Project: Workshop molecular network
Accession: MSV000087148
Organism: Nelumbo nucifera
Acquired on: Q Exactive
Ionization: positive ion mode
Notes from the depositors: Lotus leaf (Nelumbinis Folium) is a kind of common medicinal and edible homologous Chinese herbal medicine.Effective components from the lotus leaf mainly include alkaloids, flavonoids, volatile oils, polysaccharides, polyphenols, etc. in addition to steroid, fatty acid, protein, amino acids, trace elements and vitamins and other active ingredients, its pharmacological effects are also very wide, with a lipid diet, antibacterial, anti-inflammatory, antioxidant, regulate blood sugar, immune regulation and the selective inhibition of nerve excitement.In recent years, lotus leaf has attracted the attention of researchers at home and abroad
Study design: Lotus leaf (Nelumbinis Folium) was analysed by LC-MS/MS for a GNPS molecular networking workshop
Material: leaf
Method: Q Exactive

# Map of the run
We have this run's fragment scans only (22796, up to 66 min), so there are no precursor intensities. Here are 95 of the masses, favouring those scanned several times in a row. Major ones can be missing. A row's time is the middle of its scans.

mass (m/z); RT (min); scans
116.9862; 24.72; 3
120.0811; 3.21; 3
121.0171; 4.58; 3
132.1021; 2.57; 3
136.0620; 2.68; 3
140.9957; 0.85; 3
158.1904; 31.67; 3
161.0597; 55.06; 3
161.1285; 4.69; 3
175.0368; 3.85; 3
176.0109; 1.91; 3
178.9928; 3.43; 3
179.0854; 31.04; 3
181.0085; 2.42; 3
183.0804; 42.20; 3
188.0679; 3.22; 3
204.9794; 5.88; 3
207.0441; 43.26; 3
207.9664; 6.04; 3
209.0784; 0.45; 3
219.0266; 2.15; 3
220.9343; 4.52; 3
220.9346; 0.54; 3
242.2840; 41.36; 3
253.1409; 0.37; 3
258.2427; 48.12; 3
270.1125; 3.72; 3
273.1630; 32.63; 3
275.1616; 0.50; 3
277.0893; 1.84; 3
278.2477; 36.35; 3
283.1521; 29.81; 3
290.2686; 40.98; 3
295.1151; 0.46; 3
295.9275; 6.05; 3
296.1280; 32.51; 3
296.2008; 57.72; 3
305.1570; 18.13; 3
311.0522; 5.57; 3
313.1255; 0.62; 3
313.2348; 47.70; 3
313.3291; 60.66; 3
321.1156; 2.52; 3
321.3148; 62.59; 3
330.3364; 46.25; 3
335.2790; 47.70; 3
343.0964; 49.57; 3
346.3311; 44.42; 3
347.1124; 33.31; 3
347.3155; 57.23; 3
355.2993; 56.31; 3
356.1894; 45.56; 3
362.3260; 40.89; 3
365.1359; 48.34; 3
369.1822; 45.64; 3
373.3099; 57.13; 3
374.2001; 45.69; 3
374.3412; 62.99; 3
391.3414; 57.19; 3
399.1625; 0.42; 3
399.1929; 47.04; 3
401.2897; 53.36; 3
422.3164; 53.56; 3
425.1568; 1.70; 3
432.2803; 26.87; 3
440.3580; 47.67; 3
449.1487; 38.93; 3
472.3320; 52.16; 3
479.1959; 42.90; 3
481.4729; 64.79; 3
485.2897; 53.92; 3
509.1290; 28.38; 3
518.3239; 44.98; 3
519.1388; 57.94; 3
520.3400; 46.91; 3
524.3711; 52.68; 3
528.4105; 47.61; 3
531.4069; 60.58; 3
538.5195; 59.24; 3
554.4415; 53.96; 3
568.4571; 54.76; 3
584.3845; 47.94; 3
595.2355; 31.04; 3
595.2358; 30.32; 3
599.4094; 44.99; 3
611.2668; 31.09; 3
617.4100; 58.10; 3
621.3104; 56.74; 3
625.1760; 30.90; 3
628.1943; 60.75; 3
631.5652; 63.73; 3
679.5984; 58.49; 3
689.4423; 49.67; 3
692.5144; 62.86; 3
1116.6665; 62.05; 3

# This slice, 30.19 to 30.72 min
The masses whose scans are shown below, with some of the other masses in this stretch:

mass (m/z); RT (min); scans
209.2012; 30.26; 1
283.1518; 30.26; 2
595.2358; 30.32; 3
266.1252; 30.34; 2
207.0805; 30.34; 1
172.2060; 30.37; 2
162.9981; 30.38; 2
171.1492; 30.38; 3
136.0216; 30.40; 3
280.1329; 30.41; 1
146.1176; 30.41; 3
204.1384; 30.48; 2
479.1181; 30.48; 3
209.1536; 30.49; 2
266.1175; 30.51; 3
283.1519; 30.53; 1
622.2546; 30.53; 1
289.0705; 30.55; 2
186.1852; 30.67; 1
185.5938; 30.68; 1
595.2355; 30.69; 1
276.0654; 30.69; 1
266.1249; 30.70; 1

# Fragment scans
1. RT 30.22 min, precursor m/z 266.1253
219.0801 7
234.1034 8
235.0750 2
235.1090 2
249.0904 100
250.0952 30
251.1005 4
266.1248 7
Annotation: The ion is C18H17O2+. The selected precursor is its M+1 isotope peak.

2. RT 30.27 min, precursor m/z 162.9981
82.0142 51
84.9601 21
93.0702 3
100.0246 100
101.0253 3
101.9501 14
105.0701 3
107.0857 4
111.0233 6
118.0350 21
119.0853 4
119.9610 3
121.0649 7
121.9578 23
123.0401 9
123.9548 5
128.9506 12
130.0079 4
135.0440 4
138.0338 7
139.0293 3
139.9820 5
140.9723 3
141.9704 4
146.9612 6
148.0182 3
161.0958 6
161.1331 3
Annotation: No formula scored well. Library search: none.

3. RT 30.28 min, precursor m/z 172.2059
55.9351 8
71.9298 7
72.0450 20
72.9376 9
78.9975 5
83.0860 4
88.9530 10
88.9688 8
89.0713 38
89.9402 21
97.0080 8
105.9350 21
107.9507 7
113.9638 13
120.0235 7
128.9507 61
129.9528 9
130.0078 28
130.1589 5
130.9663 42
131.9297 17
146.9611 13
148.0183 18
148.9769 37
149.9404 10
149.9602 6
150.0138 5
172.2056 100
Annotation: Tentative composition C11H26N+. Some main peaks are unassigned, so the spectrum may be mixed.

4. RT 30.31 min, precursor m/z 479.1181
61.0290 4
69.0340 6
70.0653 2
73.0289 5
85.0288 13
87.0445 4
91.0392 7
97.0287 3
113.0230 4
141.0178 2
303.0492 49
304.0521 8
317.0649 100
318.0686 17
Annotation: The ion is C22H23O12+. Class: Flavonoids.
Assigned peaks: 61.0290 C2H5O2+; 69.0340 C4H5O+; 73.0289 C3H5O2+; 85.0288 C4H5O2+; 87.0445 C4H7O2+; 91.0392 C3H7O3+; 113.0230 C5H5O3+; 317.0649 C16H13O7+

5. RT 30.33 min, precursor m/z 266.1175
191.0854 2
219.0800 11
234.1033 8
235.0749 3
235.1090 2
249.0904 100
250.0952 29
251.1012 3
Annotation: The ion is C17H16NO2+.
Assigned peaks: 219.0800 C16H11O+; 249.0904 C17H13O2+

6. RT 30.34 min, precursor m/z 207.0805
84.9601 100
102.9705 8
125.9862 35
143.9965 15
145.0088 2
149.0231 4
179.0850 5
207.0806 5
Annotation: Reads as calcium adduct ion (CaC9H15N2O+).

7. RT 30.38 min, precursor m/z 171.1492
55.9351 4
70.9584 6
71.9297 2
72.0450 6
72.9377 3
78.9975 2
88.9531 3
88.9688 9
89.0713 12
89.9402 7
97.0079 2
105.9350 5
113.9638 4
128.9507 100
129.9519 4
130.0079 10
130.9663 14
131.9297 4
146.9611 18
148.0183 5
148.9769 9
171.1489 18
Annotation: Tentative composition C9H19N2O+. The call may need more than this one scan. Some main peaks are unassigned, so the spectrum may be mixed.

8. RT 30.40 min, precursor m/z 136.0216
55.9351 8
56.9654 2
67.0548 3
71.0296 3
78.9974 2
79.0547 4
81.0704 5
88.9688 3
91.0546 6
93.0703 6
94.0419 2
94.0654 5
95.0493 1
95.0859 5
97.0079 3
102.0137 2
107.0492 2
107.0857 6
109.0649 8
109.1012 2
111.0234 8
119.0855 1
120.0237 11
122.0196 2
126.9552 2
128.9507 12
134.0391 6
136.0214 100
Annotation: No formula scored well. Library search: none.

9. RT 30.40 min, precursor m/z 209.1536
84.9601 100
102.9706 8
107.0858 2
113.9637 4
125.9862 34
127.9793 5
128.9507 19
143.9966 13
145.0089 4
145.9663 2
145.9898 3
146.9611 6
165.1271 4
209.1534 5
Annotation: The ion is C13H21O2+. This scan alone may not settle the call. Some main peaks are unassigned, so the spectrum may be mixed.

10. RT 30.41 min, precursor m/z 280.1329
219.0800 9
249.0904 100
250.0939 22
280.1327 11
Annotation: The ion is C18H18NO2+.
Assigned peaks: 219.0800 C16H11O+; 249.0904 C17H13O2+; 280.1327 C18H18NO2+ precursor

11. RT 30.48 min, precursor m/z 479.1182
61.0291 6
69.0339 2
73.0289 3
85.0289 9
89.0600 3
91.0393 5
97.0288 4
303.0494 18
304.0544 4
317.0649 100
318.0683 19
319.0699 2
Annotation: Isorhamnetin-3-O-glucoside, C22H22O12, [M+H]+, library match (level 2). SMILES COc1cc(-c2oc3cc(O)cc(O)c3c(=O)c2OC2OC(CO)C(O)C(O)C2O)ccc1O A positional isomer or stereoisomer could give the same spectrum.
Assigned peaks: 85.0289 C4H5O2+; 91.0393 C3H7O3+; 97.0288 C5H5O2+; 303.0494 C15H11O7+; 317.0649 C16H13O7+

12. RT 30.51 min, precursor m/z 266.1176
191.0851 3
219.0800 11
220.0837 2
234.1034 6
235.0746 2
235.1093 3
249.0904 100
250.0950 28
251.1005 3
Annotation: The ion is C17H16NO2+. Class: Aporphines.
Assigned peaks: 219.0800 C16H11O+; 249.0904 C17H13O2+

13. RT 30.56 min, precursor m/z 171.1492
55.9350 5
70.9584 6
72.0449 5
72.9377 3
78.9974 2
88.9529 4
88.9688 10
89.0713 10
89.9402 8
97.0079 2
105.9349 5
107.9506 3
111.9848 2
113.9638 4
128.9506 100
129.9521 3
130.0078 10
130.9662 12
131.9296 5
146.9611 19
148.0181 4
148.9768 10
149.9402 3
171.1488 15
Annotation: Tentative composition C9H19N2O+. The call may need more than this one scan. Some main peaks are unassigned, so the spectrum may be mixed.

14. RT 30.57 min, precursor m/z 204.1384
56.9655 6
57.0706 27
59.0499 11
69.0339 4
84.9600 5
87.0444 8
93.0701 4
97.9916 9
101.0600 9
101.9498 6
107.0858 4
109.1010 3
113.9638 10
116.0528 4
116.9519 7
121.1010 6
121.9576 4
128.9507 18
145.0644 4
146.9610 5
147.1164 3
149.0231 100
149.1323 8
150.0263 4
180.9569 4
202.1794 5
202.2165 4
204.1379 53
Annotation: Tentative composition C13H18NO+. The call may need more than this one scan. Some main peaks are unassigned, so the spectrum may be mixed.

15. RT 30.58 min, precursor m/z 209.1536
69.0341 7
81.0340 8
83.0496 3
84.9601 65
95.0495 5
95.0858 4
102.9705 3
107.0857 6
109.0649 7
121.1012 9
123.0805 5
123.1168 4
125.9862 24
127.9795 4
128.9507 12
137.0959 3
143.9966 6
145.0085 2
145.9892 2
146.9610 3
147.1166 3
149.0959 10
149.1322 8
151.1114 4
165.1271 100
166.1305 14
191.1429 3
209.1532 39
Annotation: The ion is C13H21O2+.

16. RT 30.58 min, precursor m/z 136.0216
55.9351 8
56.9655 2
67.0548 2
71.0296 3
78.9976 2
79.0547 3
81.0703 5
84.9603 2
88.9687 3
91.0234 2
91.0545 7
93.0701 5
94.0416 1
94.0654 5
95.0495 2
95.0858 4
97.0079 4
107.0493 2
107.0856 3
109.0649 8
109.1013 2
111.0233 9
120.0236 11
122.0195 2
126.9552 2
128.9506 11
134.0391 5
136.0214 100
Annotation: Tentative composition C7H6NS+. The call may need more than this one scan.

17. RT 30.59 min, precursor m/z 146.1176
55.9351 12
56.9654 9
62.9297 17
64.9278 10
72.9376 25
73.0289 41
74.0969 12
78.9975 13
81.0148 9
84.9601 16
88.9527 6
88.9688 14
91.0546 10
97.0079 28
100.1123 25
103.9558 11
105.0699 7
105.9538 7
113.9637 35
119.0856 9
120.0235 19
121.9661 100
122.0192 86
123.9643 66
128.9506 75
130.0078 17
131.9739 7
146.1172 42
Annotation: Tentative composition C7H16NO2+. Some main peaks are unassigned, so the spectrum may be mixed.

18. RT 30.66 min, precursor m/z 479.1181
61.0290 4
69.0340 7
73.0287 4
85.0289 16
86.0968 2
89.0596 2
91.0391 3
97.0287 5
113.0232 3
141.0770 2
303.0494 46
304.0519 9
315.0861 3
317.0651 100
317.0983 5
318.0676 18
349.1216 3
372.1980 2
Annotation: Formula C22H22O12, ion [M+H]+. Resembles Isorhamnetin-3-O-glucoside (O1C(CO)C(O)C(O)C(O)C1Oc1c(-c2ccc(O)c(OC)c2)oc2cc(O)cc(O)c2c1=O) but not peak for peak; possibly an isomer. Belongs to Phenylpropanoids and polyketides / Flavonoids.
Assigned peaks: 85.0289 C4H5O2+; 91.0391 C3H7O3+; 97.0287 C5H5O2+; 303.0494 C15H11O7+; 317.0651 C16H13O7+

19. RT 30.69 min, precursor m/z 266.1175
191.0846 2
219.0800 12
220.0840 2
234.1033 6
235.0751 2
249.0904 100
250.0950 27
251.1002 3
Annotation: The ion is C17H16NO2+. Class: Aporphines.
Assigned peaks: 219.0800 C16H11O+; 249.0904 C17H13O2+

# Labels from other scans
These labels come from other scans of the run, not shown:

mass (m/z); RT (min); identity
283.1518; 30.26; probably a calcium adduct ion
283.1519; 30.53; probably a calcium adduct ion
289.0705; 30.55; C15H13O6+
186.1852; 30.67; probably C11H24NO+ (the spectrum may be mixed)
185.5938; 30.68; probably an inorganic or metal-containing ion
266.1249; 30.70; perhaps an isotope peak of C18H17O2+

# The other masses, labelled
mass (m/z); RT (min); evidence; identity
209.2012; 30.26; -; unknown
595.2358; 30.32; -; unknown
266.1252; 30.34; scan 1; perhaps an isotope peak of C18H17O2+
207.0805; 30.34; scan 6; probably a calcium adduct ion
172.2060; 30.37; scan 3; tentatively C11H26N+ (the spectrum may be mixed)
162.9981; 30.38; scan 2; unknown
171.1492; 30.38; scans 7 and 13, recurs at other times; tentatively C9H19N2O+ (the spectrum may be mixed) (perhaps background, or a peak's tail)
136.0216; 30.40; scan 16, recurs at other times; tentatively C7H6NS+ (perhaps background, or a peak's tail)
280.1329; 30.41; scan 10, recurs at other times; C18H18NO2+ (perhaps background, or a peak's tail)
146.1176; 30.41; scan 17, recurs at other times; tentatively C7H16NO2+ (the spectrum may be mixed) (perhaps background, or a peak's tail)
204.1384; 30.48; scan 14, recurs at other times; tentatively C13H18NO+ (the spectrum may be mixed) (perhaps background, or a peak's tail)
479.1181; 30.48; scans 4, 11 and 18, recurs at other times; putatively Isorhamnetin-3-O-glucoside or an isomer, C22H22O12 [M+H]+ (perhaps background, or a peak's tail)
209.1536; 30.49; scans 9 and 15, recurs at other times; probably C13H21O2+ (the spectrum may be mixed) (perhaps background, or a peak's tail)
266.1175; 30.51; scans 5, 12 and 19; C17H16NO2+
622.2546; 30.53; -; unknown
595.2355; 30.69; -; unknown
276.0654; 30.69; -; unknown